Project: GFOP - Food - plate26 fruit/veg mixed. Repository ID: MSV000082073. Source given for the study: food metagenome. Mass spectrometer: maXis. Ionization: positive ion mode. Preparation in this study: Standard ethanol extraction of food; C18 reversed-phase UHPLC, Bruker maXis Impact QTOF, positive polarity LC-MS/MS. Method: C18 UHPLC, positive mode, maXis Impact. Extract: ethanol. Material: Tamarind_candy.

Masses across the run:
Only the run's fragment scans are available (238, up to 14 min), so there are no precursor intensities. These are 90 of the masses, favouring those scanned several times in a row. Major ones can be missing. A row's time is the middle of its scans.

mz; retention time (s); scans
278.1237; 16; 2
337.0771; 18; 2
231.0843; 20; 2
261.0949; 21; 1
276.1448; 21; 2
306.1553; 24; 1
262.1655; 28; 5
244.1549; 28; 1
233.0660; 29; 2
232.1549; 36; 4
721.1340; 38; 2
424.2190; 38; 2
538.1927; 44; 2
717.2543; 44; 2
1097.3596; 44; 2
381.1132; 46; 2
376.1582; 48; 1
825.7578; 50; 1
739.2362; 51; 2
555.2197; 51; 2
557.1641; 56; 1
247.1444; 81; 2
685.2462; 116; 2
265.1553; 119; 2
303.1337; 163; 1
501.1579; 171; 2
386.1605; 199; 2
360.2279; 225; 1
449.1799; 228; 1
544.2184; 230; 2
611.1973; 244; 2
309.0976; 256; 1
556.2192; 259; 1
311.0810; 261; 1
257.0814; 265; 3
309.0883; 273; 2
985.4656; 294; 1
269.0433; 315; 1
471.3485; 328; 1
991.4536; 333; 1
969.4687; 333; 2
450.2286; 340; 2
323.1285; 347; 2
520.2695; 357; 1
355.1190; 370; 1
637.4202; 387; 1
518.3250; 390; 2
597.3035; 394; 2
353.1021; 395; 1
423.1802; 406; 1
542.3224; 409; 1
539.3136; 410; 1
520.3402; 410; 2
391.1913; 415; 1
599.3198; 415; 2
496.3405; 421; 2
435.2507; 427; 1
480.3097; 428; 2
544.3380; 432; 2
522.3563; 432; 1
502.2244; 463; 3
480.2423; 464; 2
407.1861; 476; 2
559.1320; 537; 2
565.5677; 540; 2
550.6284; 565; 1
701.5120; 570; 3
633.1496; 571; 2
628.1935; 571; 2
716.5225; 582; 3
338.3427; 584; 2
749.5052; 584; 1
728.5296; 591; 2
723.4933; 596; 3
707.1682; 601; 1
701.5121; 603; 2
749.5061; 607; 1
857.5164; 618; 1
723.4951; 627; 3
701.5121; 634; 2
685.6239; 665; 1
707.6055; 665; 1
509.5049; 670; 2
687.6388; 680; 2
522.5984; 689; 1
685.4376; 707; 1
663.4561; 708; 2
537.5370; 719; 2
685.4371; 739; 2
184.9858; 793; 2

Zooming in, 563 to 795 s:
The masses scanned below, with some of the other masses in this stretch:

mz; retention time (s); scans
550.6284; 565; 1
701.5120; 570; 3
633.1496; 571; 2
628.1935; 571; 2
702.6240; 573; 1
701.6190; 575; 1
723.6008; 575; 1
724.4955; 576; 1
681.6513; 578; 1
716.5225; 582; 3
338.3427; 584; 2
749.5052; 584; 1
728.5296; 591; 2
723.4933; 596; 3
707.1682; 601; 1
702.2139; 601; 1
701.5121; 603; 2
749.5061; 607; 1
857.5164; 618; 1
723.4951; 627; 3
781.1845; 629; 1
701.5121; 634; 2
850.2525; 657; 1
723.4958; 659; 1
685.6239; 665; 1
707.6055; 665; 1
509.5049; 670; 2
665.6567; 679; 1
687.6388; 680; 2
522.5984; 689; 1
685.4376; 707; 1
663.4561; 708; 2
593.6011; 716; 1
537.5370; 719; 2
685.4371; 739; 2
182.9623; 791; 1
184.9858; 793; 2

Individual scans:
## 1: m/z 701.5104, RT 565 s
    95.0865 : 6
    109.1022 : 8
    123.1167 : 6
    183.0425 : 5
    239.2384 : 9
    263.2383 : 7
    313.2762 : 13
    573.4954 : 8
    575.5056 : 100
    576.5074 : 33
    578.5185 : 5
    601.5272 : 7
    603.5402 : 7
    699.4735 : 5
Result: Assigned ions: 575.5056 C37H67O4+, 239.2384 C16H31O+. Tentatively 1-palmitoyl-2-linoleoyl-glycero-3-phosphoethanol, CCCCCC=CCC=CCCCCCCCC(=O)OC(COC(=O)CCCCCCCCCCCCCCC)COP(=O)(O)OCC or a related isomer (C39H73O8P, [M+H]+). Estimated probability 0.55. Class: Glycerophospholipids.

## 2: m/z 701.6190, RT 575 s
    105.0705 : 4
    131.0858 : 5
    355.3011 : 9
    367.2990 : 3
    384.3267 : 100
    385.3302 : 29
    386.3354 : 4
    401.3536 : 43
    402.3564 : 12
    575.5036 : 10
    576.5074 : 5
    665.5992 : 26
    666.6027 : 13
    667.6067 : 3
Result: Losses from the precursor: 2 H2O to 665.5992. Assigned product ions: 665.5992 C44H77N2O2+, 575.5036 C37H67O4+, 401.3536 C26H45N2O+, 384.3267 C26H42NO+, 355.3011 C25H39O+, 131.0858 C10H11+. Best ion formula, uncertain: C44H81N2O4+. Estimated probability 0.67. Class: Fatty Acyls.
Structure candidates for C44H80N2O4 [M+H]+, most likely first:
- CCCCCCC(O)CCCCCCCCCCC(=O)NCc1cccc(CNC(=O)CCCCCCCCCCC(O)CCCCCC)c1 (0.28)
- CCCCCCC(O)CCCCCCCCCCC(=O)NCc1ccc(CNC(=O)CCCCCCCCCCC(O)CCCCCC)cc1 (0.17)
- CCCCCCCC(O)CCCCCCCCCC(=O)NCc1cccc(CNC(=O)CCCCCCCCCC(O)CCCCCCC)c1 (0.03)
- not listed (0.52)

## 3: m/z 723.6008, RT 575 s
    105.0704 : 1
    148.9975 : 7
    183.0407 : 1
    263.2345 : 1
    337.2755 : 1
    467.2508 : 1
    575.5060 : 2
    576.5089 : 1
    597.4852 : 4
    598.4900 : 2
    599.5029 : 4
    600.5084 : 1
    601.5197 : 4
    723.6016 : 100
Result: Best ion formula, uncertain: C44H80N2NaO4+. This ion alone may not settle the call. Estimated probability 0.71.

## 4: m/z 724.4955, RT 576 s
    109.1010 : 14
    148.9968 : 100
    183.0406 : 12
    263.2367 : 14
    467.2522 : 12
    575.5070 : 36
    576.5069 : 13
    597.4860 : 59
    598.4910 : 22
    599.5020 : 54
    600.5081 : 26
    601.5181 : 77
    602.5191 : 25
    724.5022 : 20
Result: Small ions: 109.1010 C8H13+. No confident formula. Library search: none.

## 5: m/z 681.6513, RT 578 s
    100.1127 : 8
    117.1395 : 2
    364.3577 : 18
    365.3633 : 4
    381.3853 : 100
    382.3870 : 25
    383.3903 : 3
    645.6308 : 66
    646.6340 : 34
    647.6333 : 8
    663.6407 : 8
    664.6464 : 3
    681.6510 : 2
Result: Losses from the precursor: 2 H2O to 645.6308. Assigned product ions: 663.6407 C42H83N2O3+, 645.6308 C42H81N2O2+, 381.3853 C24H49N2O+, 364.3577 C24H46NO+, 100.1127 C6H14N+. Tentatively CCCCCCC(O)CCCCCCCCCCC(=O)NCCCCCCNC(=O)CCCCCCCCCCC(O)CCCCCC or a related isomer (C42H84N2O4, [M+H]+). Estimated probability 0.51.

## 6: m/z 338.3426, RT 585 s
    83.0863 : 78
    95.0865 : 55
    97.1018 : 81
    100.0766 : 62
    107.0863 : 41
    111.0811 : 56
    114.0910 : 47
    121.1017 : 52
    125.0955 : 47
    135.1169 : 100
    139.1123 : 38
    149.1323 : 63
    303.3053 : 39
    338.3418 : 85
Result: Losses from the precursor: H2O + NH3 to 303.3053. Likely formula C22H43NO ([M+H]+, ion C22H44NO+). Estimated probability 0.96. Class: Fatty Acyls.

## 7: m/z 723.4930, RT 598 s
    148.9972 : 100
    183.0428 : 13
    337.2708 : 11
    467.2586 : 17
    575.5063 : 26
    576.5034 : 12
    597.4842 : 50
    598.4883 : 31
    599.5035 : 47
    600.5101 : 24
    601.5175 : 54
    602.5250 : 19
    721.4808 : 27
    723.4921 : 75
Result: Tentatively 1-palmitoyl-2-linoleoyl-glycero-3-phosphoethanol, CCCCCC=CCC=CCCCCCCCC(=O)OC(COC(=O)CCCCCCCCCCCCCCC)COP(=O)(O)OCC or a related isomer (C39H73O8P, [M+Na]+). This ion alone may not settle the call. Estimated probability 0.54.

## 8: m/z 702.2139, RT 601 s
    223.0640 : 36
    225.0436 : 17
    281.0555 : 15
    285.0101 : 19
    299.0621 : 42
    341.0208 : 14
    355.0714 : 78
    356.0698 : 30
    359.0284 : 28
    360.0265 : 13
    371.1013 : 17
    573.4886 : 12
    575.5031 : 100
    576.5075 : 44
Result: Likely siloxane background ion. This scan alone may not settle the call. Estimated probability 0.93.

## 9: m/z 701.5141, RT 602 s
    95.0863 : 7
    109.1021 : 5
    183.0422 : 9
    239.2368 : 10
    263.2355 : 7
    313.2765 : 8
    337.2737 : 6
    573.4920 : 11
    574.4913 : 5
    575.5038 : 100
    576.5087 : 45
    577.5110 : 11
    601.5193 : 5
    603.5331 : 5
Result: Tentatively 1-palmitoyl-2-linoleoyl-glycero-3-phosphoethanol, CCCCCC=CCC=CCCCCCCCC(=O)OC(COC(=O)CCCCCCCCCCCCCCC)COP(=O)(O)OCC or a related isomer (C39H73O8P, [M+H]+). Estimated probability 0.55. Class: Glycerophospholipids.

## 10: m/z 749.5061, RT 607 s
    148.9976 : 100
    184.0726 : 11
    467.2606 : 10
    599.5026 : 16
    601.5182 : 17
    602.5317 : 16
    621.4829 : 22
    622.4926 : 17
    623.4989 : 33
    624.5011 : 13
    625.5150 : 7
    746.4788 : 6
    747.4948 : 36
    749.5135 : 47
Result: Likely formula C41H75O8P ([M+Na]+, ion C41H75NaO8P+). Estimated probability 0.96. Class: Glycerophospholipids.

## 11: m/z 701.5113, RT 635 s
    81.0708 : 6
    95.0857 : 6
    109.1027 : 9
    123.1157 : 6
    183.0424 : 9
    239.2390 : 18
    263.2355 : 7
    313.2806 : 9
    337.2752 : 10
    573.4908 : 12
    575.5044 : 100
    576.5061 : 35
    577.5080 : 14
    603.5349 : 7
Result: Fragment formulas: 575.5044 C37H67O4+, 573.4908 C37H65O4+. Tentatively 1-palmitoyl-2-linoleoyl-glycero-3-phosphoethanol, CCCCCC=CCC=CCCCCCCCC(=O)OC(COC(=O)CCCCCCCCCCCCCCC)COP(=O)(O)OCC or a related isomer (C39H73O8P, [M+H]+). Estimated probability 0.55. Class: Glycerophospholipids.

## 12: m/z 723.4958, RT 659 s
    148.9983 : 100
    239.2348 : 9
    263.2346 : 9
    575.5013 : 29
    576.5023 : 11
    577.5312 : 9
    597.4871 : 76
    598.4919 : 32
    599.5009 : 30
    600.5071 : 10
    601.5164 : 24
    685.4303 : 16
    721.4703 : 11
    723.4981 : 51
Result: Fragment formulas: 599.5009 C37H68NaO4+, 148.9983 C2H7NaO4P+. Tentatively CCCCCC=CCC=CCCCCCCCC(=O)OCC(COP(=O)(O)OCC)OC(=O)CCCCCCCCCCCCCCC or a related isomer (C39H73O8P, [M+Na]+). Estimated probability 0.52. Class: Glycerophospholipids.

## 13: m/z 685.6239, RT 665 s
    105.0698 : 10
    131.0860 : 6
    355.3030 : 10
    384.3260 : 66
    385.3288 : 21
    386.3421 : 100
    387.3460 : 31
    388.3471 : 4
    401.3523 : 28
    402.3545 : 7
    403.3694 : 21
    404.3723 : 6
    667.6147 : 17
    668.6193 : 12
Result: Losses from the precursor: H2O to 667.6147. Assigned ions: 386.3421 C26H44NO+, 384.3260 C26H42NO+. Best ion formula, uncertain: C44H81N2O3+. Estimated probability 0.59.
Structure candidates for C44H80N2O3 [M+H]+, most likely first:
- CCCCCCCCCCCCCCCCCC(=O)NCc1cccc(CNC(=O)CCCCCCCCCCC(O)CCCCCC)c1 (0.26)
- not listed (0.74)

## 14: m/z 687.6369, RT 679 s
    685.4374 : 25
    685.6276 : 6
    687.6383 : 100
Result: Ion formula C42H84N2NaO3+; adduct and structure open. This ion alone may not settle the call.

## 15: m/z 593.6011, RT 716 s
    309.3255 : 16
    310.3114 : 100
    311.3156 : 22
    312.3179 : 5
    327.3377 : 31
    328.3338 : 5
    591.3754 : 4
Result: Peaks explained: 327.3377 C20H43N2O+, 310.3114 C20H40NO+. Likely CCCCCCCCCCCCCCCCCC(=O)NCCNC(=O)CCCCCCCCCCCCCCCCC or a close isomer (C38H76N2O2, [M+H]+). Estimated probability 0.75. Class: Fatty Acyls.

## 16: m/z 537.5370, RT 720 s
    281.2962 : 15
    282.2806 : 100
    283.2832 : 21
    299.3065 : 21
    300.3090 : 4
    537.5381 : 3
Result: Fragments: 299.3065 C18H39N2O+, 282.2806 C18H36NO+, 281.2962 C18H37N2+. Tentatively N-[2-(hexadecanoylamino)ethyl]hexadecanamide, CCCCCCCCCCCCCCCC(=O)NCCNC(=O)CCCCCCCCCCCCCCC or a related isomer (C34H68N2O2, [M+H]+). Estimated probability 0.68. Class: Fatty Acyls.

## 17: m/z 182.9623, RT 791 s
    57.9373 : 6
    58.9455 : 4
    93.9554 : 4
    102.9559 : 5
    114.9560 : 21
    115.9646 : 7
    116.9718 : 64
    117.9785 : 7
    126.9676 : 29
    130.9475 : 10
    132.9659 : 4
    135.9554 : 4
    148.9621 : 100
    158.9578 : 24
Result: Likely inorganic or metal-containing ion. Estimated probability 0.80.

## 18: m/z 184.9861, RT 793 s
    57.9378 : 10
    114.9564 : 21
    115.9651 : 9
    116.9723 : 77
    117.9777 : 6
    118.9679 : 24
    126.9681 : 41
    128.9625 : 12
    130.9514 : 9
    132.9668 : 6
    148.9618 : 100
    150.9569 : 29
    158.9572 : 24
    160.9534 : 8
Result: Likely inorganic or metal-containing ion. Estimated probability 0.80.

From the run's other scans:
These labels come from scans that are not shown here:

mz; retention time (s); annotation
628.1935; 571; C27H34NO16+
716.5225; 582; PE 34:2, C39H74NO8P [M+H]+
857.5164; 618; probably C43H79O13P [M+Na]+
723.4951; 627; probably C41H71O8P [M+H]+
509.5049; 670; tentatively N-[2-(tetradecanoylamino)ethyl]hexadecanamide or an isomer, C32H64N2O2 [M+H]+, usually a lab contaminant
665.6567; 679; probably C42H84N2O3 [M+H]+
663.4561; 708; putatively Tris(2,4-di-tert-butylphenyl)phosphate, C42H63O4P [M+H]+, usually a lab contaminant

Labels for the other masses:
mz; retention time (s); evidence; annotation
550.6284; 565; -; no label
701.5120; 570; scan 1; tentatively 1-palmitoyl-2-linoleoyl-glycero-3-phosphoethanol or an isomer, C39H73O8P [M+H]+
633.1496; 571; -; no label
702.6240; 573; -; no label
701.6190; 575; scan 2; tentatively C44H81N2O4+
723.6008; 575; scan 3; tentatively C44H80N2NaO4+
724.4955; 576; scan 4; no label
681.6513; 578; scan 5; tentatively CCCCCCC(O)CCCCCCCCCCC(=O)NCCCCCCNC(=O)CCCCCCCCCCC(O)CCCCCC or an isomer, C42H84N2O4 [M+H]+, usually a lab contaminant
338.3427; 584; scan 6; probably C22H43NO [M+H]+
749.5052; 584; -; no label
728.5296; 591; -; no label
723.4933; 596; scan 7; tentatively 1-palmitoyl-2-linoleoyl-glycero-3-phosphoethanol or an isomer, C39H73O8P [M+Na]+
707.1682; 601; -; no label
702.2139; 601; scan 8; probably a siloxane background ion
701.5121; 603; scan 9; tentatively 1-palmitoyl-2-linoleoyl-glycero-3-phosphoethanol or an isomer, C39H73O8P [M+H]+
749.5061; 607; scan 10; probably C41H75O8P [M+Na]+
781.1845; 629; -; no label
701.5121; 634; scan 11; tentatively 1-palmitoyl-2-linoleoyl-glycero-3-phosphoethanol or an isomer, C39H73O8P [M+H]+
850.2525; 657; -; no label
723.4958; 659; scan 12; tentatively CCCCCC=CCC=CCCCCCCCC(=O)OCC(COP(=O)(O)OCC)OC(=O)CCCCCCCCCCCCCCC or an isomer, C39H73O8P [M+Na]+
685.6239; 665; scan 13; tentatively C44H81N2O3+
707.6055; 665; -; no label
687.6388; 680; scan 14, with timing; probably [M+Na]+ of the molecule that gives 665.6567 (C42H84N2O3)
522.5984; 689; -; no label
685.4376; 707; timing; probably [M+Na]+ of the molecule that gives 663.4561 (putatively Tris(2,4-di-tert-butylphenyl)phosphate), usually a lab contaminant
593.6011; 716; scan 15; likely CCCCCCCCCCCCCCCCCC(=O)NCCNC(=O)CCCCCCCCCCCCCCCCC or an isomer, C38H76N2O2 [M+H]+, usually a lab contaminant
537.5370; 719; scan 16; tentatively N-[2-(hexadecanoylamino)ethyl]hexadecanamide or an isomer, C34H68N2O2 [M+H]+, usually a lab contaminant
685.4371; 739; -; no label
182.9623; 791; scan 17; probably an inorganic or metal-containing ion
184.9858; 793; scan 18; probably an inorganic or metal-containing ion

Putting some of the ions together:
- At 679 s, 2 masses probably come from one molecule, C42H84N2O3: 665.6567 [M+H]+ and 687.6388 [M+Na]+.
- At 708 s, 2 masses probably come from one molecule, putatively Tris(2,4-di-tert-butylphenyl)phosphate (C42H63O4P), usually a lab contaminant: 663.4561 [M+H]+ and 685.4376 [M+Na]+.